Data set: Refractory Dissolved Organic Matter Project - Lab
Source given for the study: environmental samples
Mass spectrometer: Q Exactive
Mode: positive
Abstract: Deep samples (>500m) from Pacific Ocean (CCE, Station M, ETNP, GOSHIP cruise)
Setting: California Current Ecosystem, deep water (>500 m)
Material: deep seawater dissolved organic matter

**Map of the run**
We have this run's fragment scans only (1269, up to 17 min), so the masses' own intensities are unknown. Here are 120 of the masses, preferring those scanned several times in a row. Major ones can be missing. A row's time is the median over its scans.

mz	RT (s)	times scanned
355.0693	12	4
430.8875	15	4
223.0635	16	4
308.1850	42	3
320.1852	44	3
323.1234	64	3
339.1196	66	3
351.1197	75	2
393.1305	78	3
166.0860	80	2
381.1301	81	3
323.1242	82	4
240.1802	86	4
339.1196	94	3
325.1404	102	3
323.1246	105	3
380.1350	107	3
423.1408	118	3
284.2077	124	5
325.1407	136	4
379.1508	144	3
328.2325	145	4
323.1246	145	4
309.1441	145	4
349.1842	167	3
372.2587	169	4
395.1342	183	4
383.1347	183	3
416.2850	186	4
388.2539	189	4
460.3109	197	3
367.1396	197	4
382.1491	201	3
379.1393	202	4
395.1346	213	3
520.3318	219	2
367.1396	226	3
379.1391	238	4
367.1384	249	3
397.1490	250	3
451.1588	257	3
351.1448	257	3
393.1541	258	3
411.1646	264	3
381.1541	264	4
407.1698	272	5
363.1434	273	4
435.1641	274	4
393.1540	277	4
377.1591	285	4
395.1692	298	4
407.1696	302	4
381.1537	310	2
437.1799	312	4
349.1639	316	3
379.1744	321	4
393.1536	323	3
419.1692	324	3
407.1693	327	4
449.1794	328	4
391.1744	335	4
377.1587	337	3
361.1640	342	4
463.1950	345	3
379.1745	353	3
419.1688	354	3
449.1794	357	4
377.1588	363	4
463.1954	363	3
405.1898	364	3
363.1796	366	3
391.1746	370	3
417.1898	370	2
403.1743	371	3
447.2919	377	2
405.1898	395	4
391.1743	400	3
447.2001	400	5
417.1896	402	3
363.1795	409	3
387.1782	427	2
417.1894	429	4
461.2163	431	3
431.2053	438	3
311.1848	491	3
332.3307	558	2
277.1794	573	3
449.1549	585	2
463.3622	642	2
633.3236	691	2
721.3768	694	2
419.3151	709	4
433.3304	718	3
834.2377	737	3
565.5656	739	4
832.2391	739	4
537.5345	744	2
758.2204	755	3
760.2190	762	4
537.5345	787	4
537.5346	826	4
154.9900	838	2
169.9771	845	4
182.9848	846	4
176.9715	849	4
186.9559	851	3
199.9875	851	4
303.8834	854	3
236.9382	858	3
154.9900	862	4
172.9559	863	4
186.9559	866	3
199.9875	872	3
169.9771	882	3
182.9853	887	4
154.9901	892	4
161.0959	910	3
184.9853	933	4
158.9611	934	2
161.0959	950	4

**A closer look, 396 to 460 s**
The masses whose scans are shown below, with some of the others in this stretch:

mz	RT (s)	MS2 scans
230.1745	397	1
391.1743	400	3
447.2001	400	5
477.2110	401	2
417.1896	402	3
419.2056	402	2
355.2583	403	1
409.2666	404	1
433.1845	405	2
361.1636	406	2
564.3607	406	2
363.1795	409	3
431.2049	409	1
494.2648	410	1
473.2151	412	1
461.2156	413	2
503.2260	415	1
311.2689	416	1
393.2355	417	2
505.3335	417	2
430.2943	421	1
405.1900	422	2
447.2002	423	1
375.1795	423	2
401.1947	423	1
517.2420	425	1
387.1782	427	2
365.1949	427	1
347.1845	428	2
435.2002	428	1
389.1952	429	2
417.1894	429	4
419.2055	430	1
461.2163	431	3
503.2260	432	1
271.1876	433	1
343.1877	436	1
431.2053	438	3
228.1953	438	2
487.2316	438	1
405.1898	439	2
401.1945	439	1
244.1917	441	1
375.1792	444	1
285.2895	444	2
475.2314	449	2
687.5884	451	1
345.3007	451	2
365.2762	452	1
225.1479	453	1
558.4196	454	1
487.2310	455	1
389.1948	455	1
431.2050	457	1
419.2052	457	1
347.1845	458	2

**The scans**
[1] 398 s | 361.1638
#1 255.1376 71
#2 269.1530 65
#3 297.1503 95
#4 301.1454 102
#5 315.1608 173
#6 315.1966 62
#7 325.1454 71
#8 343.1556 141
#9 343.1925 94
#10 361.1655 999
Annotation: No confident match or formula.

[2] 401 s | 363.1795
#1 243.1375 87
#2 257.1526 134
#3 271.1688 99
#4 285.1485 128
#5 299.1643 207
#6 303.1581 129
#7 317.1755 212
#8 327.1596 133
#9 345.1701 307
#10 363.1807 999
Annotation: C20H27O6+; most likely C20H26O6 as [M+H]+. No structure assigned.

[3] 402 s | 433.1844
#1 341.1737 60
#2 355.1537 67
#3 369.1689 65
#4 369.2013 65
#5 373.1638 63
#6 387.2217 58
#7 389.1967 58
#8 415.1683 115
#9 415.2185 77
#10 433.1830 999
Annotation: Best ion formula, uncertain: C23H29O8+.

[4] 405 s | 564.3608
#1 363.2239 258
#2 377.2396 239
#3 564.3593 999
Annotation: C28H51N3NaO7+; most likely C28H51N3O7 as [M+Na]+. No structure assigned.
Peak assignments: 564.3593 C28H51N3NaO7+ (precursor); 377.2396 C19H34N2NaO4+; 363.2239 C18H32N2NaO4+

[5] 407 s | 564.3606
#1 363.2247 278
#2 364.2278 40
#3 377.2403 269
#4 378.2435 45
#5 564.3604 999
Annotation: C28H51N3NaO7+; most likely C28H51N3O7 as [M+Na]+. No structure assigned.
Peak assignments: 564.3604 C28H51N3NaO7+ (precursor); 377.2403 C19H34N2NaO4+; 363.2247 C18H32N2NaO4+

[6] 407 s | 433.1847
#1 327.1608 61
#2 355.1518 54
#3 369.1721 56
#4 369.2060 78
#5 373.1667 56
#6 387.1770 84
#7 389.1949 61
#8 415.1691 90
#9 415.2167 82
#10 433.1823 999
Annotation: Best ion formula, uncertain: C23H29O8+.

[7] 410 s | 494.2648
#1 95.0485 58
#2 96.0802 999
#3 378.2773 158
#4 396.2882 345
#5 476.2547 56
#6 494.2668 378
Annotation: Tentative formulas, best first: C26H41NO6P+, score 0.47. Losses from the precursor: H3PO4 to 396.2882. Fragments with one fitting formula: 96.0802 C6H10N+, 95.0485 C6H7O+.

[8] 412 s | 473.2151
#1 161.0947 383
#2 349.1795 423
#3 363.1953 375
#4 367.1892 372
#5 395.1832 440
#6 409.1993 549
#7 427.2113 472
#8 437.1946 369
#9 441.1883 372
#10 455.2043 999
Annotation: Losses from the precursor: H2O to 455.2043, CH4O to 441.1883, CH2O2 + H2O to 409.1993.

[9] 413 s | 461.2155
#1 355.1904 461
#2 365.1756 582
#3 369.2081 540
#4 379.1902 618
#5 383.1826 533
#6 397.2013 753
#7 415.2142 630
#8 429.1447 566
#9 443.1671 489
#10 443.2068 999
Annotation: Best ion formula, uncertain: C25H33O8+.

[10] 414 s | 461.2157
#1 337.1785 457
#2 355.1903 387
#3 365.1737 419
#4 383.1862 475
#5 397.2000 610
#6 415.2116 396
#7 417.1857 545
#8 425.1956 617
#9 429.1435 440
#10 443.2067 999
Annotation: Best ion formula, uncertain: C25H33O8+.
Peak assignments: 397.2000 C24H29O5+; 365.1737 C23H25O4+; 337.1785 C22H25O3+

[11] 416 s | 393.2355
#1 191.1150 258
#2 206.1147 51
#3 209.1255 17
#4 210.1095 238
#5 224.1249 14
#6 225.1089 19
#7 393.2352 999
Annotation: Best ion formula, uncertain: C19H34N2NaO5+.
Peak assignments: 393.2352 C19H34N2NaO5+ (precursor); 225.1089 C10H18NaO4+; 224.1249 C10H19NNaO3+; 210.1095 C9H17NNaO3+; 209.1255 C9H18N2NaO2+; 206.1147 C10H17NNaO2+; 191.1150 C9H16N2NaO+

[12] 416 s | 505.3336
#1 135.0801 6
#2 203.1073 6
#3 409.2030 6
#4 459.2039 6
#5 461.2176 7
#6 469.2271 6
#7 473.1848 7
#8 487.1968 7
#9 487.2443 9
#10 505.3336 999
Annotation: Best ion formula, uncertain: C24H50NaO9+. Another ion of the same compound would help confirm this.

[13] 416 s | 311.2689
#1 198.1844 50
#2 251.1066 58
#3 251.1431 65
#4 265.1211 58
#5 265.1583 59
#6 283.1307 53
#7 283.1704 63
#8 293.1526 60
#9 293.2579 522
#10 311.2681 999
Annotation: Best ion formula, uncertain: C18H35N2O2+.
Peak assignments: 311.2681 C18H35N2O2+ (precursor); 293.2579 C18H33N2O+; 198.1844 C12H24NO+

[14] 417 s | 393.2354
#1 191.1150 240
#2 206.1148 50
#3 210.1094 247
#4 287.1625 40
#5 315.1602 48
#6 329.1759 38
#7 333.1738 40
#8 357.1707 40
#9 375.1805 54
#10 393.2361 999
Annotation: Best ion formula, uncertain: C19H34N2NaO5+. A better scan would help confirm this.
Peak assignments: 393.2361 C19H34N2NaO5+ (precursor); 287.1625 C18H23O3+; 210.1094 C9H17NNaO3+; 206.1148 C10H17NNaO2+; 191.1150 C9H16N2NaO+

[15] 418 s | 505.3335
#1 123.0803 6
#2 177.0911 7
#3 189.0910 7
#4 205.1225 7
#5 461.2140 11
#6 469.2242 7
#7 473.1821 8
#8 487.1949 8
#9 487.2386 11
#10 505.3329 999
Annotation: Best ion formula, uncertain: C24H50NaO9+. Another ion of the same compound would help confirm this.

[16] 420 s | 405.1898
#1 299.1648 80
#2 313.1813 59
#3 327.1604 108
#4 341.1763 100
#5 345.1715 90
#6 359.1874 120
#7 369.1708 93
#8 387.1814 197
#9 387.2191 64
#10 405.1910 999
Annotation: Ion formula C22H29O7+; adduct and structure open. A better scan would help confirm this.

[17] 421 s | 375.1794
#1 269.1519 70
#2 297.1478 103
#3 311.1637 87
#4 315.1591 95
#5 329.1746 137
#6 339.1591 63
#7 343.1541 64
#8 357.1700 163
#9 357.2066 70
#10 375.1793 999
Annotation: C21H27O6+; most likely C21H26O6 as [M+H]+. No structure assigned.
Peak assignments: 375.1793 C21H27O6+ (precursor); 311.1637 C20H23O3+; 297.1478 C19H21O3+; 269.1519 C18H21O2+

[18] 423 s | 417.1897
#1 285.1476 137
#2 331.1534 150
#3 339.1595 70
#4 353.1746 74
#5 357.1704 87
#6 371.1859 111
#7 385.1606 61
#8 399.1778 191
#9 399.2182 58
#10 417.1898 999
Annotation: Best ion formula, uncertain: C23H29O7+. Another ion of the same compound would help confirm this.

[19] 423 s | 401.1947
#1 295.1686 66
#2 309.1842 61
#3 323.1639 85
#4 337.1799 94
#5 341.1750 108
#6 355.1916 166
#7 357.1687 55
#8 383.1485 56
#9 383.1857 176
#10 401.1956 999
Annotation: Best ion formula, uncertain: C23H29O6+. May be an in-source fragment.

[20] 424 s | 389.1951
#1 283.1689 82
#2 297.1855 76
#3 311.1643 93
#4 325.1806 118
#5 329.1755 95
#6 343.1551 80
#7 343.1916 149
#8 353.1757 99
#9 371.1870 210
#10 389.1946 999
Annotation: Best ion formula, uncertain: C22H29O6+.

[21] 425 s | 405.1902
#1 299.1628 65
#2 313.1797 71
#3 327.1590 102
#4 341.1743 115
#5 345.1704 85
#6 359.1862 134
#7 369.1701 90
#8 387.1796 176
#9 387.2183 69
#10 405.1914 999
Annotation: C22H29O7+; most likely C22H28O7 as [M+H]+. No structure assigned.

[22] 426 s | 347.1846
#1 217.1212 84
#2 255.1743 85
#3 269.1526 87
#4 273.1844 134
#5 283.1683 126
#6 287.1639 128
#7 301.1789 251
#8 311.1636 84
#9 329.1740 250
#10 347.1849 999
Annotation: C20H27O5+; most likely C20H26O5 as [M+H]+. No structure assigned.
Peak assignments: 347.1849 C20H27O5+ (precursor); 329.1740 C20H25O4+; 311.1636 C20H23O3+; 301.1789 C19H25O3+; 283.1683 C19H23O2+; 273.1844 C18H25O2+; 269.1526 C18H21O2+; 217.1212 C14H17O2+

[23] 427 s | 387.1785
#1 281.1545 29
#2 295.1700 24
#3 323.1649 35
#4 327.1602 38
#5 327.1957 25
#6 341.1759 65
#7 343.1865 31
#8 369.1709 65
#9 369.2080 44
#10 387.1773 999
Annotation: Best ion formula, uncertain: C22H27O6+. May be an in-source fragment.

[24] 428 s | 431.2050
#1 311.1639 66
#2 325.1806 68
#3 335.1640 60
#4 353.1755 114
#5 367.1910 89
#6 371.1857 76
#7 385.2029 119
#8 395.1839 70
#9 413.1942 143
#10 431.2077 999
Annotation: Best ion formula, uncertain: C24H31O7+. A better scan would help confirm this.

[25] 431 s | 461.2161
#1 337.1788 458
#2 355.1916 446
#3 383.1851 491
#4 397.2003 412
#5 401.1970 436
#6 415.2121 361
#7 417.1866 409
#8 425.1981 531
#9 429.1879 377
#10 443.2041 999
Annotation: Losses from the precursor: H2O to 443.2041, CH4O to 429.1879, CH2O2 + H2O to 397.2003.

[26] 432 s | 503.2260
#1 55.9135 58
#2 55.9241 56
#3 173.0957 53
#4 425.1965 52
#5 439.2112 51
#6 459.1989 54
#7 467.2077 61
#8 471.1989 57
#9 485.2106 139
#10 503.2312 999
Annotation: Losses from the precursor: CH4O to 471.1989.

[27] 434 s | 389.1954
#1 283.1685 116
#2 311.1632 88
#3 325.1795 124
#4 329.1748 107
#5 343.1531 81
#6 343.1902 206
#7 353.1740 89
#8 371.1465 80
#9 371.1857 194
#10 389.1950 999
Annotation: C22H29O6+; most likely C22H28O6 as [M+H]+. No structure assigned.

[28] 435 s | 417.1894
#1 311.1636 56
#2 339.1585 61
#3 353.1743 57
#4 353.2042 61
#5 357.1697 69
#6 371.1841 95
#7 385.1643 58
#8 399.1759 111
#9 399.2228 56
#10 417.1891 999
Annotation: Best ion formula, uncertain: C23H29O7+.
Peak assignments: 417.1891 C23H29O7+ (precursor); 371.1841 C22H27O5+; 353.1743 C22H25O4+; 339.1585 C21H23O4+; 311.1636 C20H23O3+

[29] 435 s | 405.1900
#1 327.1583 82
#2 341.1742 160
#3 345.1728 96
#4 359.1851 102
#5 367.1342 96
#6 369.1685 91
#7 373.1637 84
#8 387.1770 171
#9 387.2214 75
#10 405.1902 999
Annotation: C22H29O7+; most likely C22H28O7 as [M+H]+. No structure assigned. Likely class: Prenol lipids.
Peak assignments: 405.1902 C22H29O7+ (precursor); 373.1637 C21H25O6+; 369.1685 C22H25O5+; 341.1742 C21H25O4+; 327.1583 C20H23O4+

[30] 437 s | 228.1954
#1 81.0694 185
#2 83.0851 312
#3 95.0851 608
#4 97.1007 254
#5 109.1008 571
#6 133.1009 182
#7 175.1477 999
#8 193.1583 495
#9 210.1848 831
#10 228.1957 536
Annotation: Ion formula C13H26NO2+; adduct and structure open. Likely class: Fatty Acyls.
Peak assignments: 228.1957 C13H26NO2+ (precursor); 210.1848 C13H24NO+; 193.1583 C13H21O+; 175.1477 C13H19+; 133.1009 C10H13+; 109.1008 C8H13+; 97.1007 C7H13+; 95.0851 C7H11+; 83.0851 C6H11+; 81.0694 C6H9+

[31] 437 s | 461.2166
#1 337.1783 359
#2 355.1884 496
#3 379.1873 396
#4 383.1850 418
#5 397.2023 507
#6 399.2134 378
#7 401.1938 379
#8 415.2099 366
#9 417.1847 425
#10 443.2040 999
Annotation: Losses from the precursor: H2O to 443.2040, CH2O2 to 415.2099, C2H4O2 to 401.1938.

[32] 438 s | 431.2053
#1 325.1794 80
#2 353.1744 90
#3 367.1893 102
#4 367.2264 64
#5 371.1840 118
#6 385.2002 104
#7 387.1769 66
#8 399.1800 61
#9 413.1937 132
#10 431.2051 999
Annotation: Best ion formula, uncertain: C24H31O7+.
Peak assignments: 431.2051 C24H31O7+ (precursor); 413.1937 C24H29O6+; 385.2002 C23H29O5+; 371.1840 C22H27O5+; 367.1893 C23H27O4+

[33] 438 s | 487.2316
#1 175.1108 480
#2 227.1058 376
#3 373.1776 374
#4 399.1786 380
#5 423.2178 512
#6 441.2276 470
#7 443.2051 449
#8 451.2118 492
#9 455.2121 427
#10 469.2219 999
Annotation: Ion formula C27H35O8+; adduct and structure open.
Peak assignments: 443.2051 C25H31O7+; 399.1786 C23H27O6+; 373.1776 C25H25O3+; 227.1058 C15H15O2+; 175.1108 C12H15O+
Possible structures for C27H34O8 [M+H]+ (probability): 0.15 Xyloccensin K, COC(=O)CC1C(C)(C)C2OC34CC2C(=O)C1(C)C3CCC1(C)C(c2ccoc2)OC(=O)CC14O; 0.14 6-hydroxyangolensic acid methyl ester, C=C1C2CCC3(C)C(c4ccoc4)OC(=O)CC13OC1CC(=O)C(C)(C)C(C(O)C(=O)OC)C12C; 0.05 COC(=O)CC1C(C)(C)C(=O)C=C2OC3C(C21C)C(C)(O)C12OC1CC(c1ccoc1)C2(C)C3O; 0.66 other

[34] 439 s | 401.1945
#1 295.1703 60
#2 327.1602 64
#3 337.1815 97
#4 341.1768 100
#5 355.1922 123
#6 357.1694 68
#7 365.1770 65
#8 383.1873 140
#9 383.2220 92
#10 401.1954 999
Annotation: No confident match or formula.

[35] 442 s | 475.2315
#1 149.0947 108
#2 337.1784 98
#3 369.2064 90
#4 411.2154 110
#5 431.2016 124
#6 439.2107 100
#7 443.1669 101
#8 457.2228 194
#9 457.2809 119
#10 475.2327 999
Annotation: Best ion formula, uncertain: C26H35O8+.
Peak assignments: 475.2327 C26H35O8+ (precursor); 439.2107 C26H31O6+; 411.2154 C25H31O5+; 337.1784 C22H25O3+; 149.0947 C10H13O+
Possible structures for C26H34O8 [M+H]+ (probability): 0.15 Terretonin D, C=C1CC2C3(C)CCC(=O)C(C)(C)C3C(=O)C(O)C2(C)C2C(=O)OC(C)(C(=O)OC)C(=O)C12C; 0.85 other

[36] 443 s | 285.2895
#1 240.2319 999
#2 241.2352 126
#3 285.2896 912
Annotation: [M+H]+ of C17H36N2O; a weak lead is N-[3-(Dimethylamino)propyl]dodecanamide, CCCCCCCCCCCC(=O)NCCCN(C)C or something close to it.
Peak assignments: 285.2896 C17H37N2O+ (precursor); 240.2319 C15H30NO+
Possible structures for C17H36N2O [M+H]+ (probability): 0.46 N-[3-(Dimethylamino)propyl]dodecanamide, CCCCCCCCCCCC(=O)NCCCN(C)C; 0.09 N-[2-(dimethylamino)ethyl]tridecanamide, CCCCCCCCCCCCC(=O)NCCN(C)C; 0.04 N-[3-(ethylamino)propyl]dodecanamide, CCCCCCCCCCCC(=O)NCCCNCC; 0.41 other

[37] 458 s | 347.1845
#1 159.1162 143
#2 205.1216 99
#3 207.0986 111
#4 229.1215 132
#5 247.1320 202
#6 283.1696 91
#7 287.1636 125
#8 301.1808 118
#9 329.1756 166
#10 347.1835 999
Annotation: Ion formula C20H27O5+; adduct and structure open.
Peak assignments: 347.1835 C20H27O5+ (precursor); 287.1636 C18H23O3+; 247.1320 C15H19O3+; 229.1215 C15H17O2+; 205.1216 C13H17O2+; 159.1162 C12H15+

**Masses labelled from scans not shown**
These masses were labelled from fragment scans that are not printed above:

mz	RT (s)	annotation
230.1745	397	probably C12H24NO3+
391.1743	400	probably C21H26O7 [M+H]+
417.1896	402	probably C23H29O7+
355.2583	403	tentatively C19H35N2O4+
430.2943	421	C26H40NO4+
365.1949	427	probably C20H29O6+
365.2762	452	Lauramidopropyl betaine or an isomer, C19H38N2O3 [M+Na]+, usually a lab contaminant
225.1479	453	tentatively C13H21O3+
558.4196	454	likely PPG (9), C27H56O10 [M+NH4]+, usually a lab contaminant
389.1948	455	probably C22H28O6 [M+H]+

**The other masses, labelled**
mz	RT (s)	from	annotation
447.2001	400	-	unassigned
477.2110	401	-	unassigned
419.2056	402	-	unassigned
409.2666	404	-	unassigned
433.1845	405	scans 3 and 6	tentatively C23H29O8+
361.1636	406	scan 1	unassigned
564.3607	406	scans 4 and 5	probably C28H51N3O7 [M+Na]+
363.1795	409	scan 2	probably C20H26O6 [M+H]+
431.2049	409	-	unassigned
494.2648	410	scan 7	unassigned
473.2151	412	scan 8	unassigned
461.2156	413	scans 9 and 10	tentatively C25H33O8+
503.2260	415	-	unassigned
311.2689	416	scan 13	tentatively C18H35N2O2+
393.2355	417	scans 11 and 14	tentatively C19H34N2NaO5+
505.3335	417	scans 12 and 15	tentatively C24H50NaO9+
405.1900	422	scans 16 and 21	probably C22H28O7 [M+H]+
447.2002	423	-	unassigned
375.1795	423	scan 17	probably C21H26O6 [M+H]+
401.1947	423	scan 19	tentatively C23H29O6+
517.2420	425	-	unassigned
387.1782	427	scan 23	tentatively C22H27O6+
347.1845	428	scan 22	probably C20H26O5 [M+H]+
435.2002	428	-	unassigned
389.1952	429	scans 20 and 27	probably C22H28O6 [M+H]+
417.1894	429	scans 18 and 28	tentatively C23H29O7+
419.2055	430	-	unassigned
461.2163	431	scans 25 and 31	unassigned
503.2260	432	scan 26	unassigned
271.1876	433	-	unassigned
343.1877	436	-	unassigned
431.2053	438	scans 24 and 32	tentatively C24H31O7+
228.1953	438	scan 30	C13H26NO2+
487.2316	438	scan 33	C27H35O8+
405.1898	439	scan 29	probably C22H28O7 [M+H]+
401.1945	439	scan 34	unassigned
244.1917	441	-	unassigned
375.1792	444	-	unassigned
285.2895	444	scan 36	tentatively N-[3-(Dimethylamino)propyl]dodecanamide or an isomer, C17H36N2O [M+H]+, usually a lab contaminant
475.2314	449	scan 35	tentatively C26H35O8+
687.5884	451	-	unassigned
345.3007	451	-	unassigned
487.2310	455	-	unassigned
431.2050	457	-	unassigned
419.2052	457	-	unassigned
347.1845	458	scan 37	C20H27O5+